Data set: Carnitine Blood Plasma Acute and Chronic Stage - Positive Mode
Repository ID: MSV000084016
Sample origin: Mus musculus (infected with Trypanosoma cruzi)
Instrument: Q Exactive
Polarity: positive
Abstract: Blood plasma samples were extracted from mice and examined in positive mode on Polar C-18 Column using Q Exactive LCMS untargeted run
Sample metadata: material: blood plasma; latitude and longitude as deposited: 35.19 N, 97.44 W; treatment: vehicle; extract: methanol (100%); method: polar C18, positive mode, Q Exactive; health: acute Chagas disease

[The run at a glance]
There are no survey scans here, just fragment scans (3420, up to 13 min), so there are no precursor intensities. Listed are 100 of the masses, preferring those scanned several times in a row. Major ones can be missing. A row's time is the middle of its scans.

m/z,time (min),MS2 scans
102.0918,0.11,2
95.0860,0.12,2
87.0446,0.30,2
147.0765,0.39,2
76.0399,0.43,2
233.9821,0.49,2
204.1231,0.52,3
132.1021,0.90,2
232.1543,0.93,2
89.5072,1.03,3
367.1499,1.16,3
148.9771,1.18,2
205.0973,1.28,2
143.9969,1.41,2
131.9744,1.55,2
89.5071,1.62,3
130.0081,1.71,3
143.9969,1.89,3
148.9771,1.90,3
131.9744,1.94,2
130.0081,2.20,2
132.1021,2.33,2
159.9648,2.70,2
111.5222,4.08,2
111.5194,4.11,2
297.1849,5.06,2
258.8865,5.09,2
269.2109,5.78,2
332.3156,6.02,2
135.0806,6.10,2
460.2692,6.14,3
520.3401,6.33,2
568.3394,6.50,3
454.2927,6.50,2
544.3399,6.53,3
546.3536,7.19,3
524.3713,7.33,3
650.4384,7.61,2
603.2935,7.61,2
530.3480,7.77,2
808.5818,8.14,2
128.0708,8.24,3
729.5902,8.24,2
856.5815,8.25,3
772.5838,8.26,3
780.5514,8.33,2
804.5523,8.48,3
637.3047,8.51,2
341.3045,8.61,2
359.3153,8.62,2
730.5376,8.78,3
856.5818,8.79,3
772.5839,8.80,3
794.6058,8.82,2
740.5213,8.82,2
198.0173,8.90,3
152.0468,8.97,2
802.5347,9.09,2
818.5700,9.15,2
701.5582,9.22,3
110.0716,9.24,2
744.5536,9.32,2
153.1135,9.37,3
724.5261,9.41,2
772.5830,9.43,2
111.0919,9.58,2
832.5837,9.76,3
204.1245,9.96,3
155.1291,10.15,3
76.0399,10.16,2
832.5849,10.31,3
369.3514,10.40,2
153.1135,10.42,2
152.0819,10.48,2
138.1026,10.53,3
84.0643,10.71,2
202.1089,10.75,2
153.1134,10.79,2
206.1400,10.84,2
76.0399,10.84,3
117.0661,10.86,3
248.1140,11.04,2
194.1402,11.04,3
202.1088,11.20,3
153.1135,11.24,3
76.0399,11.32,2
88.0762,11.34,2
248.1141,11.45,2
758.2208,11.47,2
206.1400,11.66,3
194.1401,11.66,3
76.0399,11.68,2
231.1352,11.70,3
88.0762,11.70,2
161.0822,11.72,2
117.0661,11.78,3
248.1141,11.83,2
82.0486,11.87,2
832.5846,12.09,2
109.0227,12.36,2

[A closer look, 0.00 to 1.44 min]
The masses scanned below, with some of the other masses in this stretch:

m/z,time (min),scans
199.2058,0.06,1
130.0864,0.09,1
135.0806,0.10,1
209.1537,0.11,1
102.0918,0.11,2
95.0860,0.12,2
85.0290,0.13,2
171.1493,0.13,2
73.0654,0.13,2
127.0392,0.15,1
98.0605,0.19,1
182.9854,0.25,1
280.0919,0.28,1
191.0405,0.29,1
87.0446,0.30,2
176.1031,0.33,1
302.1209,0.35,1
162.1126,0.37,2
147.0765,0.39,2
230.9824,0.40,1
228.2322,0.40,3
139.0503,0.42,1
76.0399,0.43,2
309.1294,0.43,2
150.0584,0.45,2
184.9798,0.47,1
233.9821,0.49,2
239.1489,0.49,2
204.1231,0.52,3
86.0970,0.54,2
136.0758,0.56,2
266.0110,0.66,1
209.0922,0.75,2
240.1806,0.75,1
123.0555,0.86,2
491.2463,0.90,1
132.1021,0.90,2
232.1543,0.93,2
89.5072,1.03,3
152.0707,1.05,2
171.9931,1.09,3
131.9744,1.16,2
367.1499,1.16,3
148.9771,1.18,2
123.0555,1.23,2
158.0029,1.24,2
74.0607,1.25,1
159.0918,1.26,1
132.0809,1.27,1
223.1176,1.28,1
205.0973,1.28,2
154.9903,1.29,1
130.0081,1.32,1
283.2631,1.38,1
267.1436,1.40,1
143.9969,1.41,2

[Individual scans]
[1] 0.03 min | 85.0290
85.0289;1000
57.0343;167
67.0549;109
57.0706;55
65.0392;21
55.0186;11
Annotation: Ion C4H5O2+, likely [M+H]+ of C4H4O2; structure open.

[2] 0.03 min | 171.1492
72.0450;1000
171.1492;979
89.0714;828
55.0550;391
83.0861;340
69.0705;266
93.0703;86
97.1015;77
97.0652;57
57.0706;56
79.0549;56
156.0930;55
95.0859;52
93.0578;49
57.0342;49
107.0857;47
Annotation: Ion C9H19N2O+, likely [M+H]+ of C9H18N2O; structure open. Confidence 0.89.
Ranked candidates for C9H18N2O [M+H]+:
  3-Cyclohexyl-1,1-dimethylurea, CN(C)C(=O)NC1CCCCC1 24%
  something else 76%
Assigned peaks:
  55.0550 C4H7+
  57.0342 C3H5O+
  57.0706 C4H9+
  69.0705 C5H9+
  72.0450 C3H6NO+ (C6H13N lost)
  79.0549 C6H7+
  83.0861 C6H11+ (C3H8N2O lost)
  89.0714 C3H9N2O+ (C6H10 lost)
  93.0703 C7H9+
  95.0859 C7H11+ (C2H8N2O lost)
  97.0652 C6H9O+ (C3H10N2 lost)
  97.1015 C7H13+ (C2H6N2O lost)
  107.0857 C8H11+
  171.1492 C9H19N2O+ precursor

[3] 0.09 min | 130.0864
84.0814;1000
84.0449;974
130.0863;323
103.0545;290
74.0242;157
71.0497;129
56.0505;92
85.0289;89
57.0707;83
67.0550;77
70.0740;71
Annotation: Tentatively Pipecolic acid, O=C(O)C1CCCCN1 (C6H11NO2, [M+H]+). Confidence 0.67. Class: Carboxylic acids and derivatives.
Ranked candidates for C6H11NO2 [M+H]+:
  Pipecolic acid, O=C(O)C1CCCCN1 67%
  something else 33%
Assigned peaks:
  56.0505 C3H6N+ (C3H6O2 lost)
  57.0707 C4H9+ (C2H3NO2 lost)
  67.0550 C5H7+ (CH5NO2 lost)
  71.0497 C4H7O+ (C2H5NO lost)
  74.0242 C2H4NO2+ (C4H8 lost)
  84.0449 C4H6NO+ (C2H6O lost)
  84.0814 C5H10N+ (CH2O2 lost)
  85.0289 C4H5O2+ (C2H7N lost)
  130.0863 C6H12NO2+ precursor

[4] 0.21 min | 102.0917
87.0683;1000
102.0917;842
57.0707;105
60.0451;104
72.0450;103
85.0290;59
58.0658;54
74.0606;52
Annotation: Ion formula probably C5H12NO+. Confidence 0.80.
Assigned peaks:
  57.0707 C4H9+ (CH3NO lost)
  58.0658 C3H8N+ (C2H4O lost)
  60.0451 C2H6NO+ (C3H6 lost)
  72.0450 C3H6NO+ (C2H6 lost)
  74.0606 C3H8NO+ (C2H4 lost)
  102.0917 C5H12NO+ precursor

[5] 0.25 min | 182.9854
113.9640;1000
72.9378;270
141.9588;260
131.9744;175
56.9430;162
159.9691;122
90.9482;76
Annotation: Reads as inorganic or metal-containing ion. Confidence 0.80.

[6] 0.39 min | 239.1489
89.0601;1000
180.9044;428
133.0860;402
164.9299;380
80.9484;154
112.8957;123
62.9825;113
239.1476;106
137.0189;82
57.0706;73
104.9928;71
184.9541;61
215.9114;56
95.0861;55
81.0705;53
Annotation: [M+H]+ of C10H22O6, probably pentaethylene glycol, OCCOCCOCCOCCOCCO. Confidence 0.75. Class: Organooxygen compounds.
Ranked candidates for C10H22O6 [M+H]+:
  pentaethylene glycol, OCCOCCOCCOCCOCCO 75%
  something else 25%
Assigned peaks:
  57.0706 C4H9+
  81.0705 C6H9+
  89.0601 C4H9O2+
  95.0861 C7H11+
  133.0860 C6H13O3+
  239.1476 C10H23O6+ precursor

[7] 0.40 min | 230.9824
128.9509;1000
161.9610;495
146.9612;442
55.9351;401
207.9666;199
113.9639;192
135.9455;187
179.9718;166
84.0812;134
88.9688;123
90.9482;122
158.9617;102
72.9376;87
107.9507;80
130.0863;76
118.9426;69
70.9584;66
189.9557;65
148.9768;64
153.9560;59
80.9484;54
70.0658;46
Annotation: Reads as inorganic or metal-containing ion. Confidence 0.80.

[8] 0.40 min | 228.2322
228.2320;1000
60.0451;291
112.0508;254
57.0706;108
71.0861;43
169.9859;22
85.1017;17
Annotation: [M+H]+ of C14H29NO; a weak lead is N-dodecylacetamide, CCCCCCCCCCCCNC(C)=O or something close to it. Confidence 0.56.
Assigned peaks:
  57.0706 C4H9+
  60.0451 C2H6NO+
  71.0861 C5H11+
  85.1017 C6H13+
  228.2320 C14H30NO+ precursor

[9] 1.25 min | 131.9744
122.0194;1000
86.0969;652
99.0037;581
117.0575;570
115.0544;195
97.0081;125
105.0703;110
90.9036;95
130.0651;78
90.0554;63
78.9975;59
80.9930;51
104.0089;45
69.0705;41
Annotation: No formula scored well. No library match.

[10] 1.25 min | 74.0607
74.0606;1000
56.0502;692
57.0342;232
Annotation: Ion formula probably C3H8NO+. Confidence 0.89.
Ranked candidates for C3H7NO [M+H]+:
  2-aminoprop-2-en-1-ol, C=C(N)CO 15%
  N-Methylacetamide, CNC(C)=O 11%
  Propanamide, CCC(N)=O 9%
  3-aminoprop-2-en-1-ol, NC=CCO 8%
  Aminoacetone, CC(=O)CN 7%
  something else 50%
Assigned peaks:
  56.0502 C3H6N+ (H2O lost)
  57.0342 C3H5O+ (NH3 lost)
  74.0606 C3H8NO+ precursor

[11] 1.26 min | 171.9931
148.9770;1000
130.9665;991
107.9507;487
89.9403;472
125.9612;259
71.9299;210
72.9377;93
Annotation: Reads as inorganic or metal-containing ion. Confidence 0.80.

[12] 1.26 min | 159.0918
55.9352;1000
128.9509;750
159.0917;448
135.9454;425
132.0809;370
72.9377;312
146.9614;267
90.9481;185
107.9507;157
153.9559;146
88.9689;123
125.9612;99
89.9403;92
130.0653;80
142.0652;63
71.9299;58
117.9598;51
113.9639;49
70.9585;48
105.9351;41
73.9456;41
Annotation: Reads as inorganic or metal-containing ion. Confidence 0.80.

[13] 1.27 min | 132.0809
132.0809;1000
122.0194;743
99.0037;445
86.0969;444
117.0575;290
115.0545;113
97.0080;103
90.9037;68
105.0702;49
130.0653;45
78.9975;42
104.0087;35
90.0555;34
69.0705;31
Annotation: Ion formula C9H10N+; adduct and structure open. Much of the strong signal is not assigned to this ion.

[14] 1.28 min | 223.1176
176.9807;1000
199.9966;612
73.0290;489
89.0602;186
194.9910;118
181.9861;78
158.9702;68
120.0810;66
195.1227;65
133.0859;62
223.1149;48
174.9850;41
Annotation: Ion formula C9H19O6+; adduct and structure open. Much of the strong signal is not assigned to this ion.

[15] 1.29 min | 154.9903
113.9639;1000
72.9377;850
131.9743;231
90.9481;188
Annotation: Reads as inorganic or metal-containing ion. Confidence 0.80.

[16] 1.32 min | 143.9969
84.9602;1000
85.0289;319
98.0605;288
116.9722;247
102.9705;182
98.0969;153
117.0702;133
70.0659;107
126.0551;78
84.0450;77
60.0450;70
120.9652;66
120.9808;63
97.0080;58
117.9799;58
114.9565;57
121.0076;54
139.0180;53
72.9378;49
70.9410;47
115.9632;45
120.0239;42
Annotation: Reads as inorganic or metal-containing ion. A better scan would help confirm this. Confidence 0.78.

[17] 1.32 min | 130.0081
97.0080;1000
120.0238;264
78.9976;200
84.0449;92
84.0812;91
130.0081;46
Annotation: Likely aluminium adduct ion: AlC3H5NO3+. Confidence 0.52.

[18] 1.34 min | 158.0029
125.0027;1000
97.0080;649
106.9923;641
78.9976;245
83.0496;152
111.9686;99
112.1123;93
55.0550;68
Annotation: No formula scored well. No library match.

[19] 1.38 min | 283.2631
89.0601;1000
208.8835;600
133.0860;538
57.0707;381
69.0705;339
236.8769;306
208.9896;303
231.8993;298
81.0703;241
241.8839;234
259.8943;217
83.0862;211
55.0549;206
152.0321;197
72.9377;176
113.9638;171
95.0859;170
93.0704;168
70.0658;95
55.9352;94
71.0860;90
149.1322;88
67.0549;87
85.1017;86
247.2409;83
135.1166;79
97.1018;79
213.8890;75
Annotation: Tentatively the lipid FA 18:1 (C18H34O2, [M+H]+).

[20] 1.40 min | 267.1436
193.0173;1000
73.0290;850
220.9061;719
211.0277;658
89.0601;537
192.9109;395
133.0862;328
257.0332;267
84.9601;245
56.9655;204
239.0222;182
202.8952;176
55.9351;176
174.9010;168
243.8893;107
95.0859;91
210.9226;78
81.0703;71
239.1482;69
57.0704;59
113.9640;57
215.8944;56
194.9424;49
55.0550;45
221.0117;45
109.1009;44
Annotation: Ion C11H23O7+, likely [M+H]+ of C11H22O7; structure open. Much of the strong signal is not assigned to this ion.

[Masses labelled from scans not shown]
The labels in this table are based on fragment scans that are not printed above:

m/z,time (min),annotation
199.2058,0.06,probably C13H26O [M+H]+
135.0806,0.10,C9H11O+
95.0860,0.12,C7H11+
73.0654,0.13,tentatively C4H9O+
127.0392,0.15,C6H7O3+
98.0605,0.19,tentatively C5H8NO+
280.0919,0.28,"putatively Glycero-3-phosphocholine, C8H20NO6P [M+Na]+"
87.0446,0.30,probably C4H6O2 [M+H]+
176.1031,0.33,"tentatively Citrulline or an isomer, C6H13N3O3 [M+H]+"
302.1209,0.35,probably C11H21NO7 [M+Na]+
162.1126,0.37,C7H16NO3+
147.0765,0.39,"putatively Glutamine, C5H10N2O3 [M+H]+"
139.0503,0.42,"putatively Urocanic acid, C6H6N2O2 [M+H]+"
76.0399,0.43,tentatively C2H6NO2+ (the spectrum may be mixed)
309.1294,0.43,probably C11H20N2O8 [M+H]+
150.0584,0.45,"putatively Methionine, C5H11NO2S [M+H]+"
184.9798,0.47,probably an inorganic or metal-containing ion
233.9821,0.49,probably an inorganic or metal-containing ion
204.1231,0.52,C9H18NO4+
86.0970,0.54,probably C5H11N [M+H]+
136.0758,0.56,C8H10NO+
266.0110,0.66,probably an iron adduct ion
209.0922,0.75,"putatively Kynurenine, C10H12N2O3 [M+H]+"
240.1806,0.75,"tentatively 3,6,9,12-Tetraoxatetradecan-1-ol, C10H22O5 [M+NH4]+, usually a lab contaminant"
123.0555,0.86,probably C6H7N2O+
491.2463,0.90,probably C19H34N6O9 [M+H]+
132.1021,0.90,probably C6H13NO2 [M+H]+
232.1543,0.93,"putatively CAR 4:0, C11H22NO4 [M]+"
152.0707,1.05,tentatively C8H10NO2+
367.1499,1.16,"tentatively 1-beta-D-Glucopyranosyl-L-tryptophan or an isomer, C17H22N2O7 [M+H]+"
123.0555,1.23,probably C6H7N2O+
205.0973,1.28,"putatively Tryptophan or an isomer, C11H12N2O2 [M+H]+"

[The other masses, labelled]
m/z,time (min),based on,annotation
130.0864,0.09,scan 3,"tentatively Pipecolic acid, C6H11NO2 [M+H]+"
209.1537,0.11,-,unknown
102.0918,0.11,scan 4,tentatively C5H12NO+
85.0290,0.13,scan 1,probably C4H4O2 [M+H]+
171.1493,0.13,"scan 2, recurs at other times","probably C9H18N2O [M+H]+ (perhaps background, or a peak's tail)"
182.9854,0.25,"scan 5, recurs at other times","probably an inorganic or metal-containing ion (perhaps background, or a peak's tail)"
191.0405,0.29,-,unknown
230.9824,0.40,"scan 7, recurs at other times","probably an inorganic or metal-containing ion (perhaps background, or a peak's tail)"
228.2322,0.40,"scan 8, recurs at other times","tentatively N-dodecylacetamide or an isomer, C14H29NO [M+H]+, usually a lab contaminant (perhaps background, or a peak's tail)"
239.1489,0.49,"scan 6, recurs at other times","likely pentaethylene glycol, C10H22O6 [M+H]+, usually a lab contaminant (perhaps background, or a peak's tail)"
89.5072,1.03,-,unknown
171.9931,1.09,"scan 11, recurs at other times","probably an inorganic or metal-containing ion (perhaps background, or a peak's tail)"
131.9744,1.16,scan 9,unknown
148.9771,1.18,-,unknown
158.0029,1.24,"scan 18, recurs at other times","unknown (perhaps background, or a peak's tail)"
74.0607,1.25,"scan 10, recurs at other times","tentatively C3H8NO+ (perhaps background, or a peak's tail)"
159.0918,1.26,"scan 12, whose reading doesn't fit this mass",unknown
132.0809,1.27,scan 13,probably C9H10N+ (the spectrum may be mixed)
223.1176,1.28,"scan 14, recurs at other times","probably C9H19O6+ (the spectrum may be mixed) (perhaps background, or a peak's tail)"
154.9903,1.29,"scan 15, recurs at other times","probably an inorganic or metal-containing ion (perhaps background, or a peak's tail)"
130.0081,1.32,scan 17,probably an aluminium adduct ion
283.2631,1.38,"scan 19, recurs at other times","tentatively FA 18:1, C18H34O2 [M+H]+ (perhaps background, or a peak's tail)"
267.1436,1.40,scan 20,probably C11H22O7 [M+H]+ (the spectrum may be mixed)
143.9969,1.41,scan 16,probably an inorganic or metal-containing ion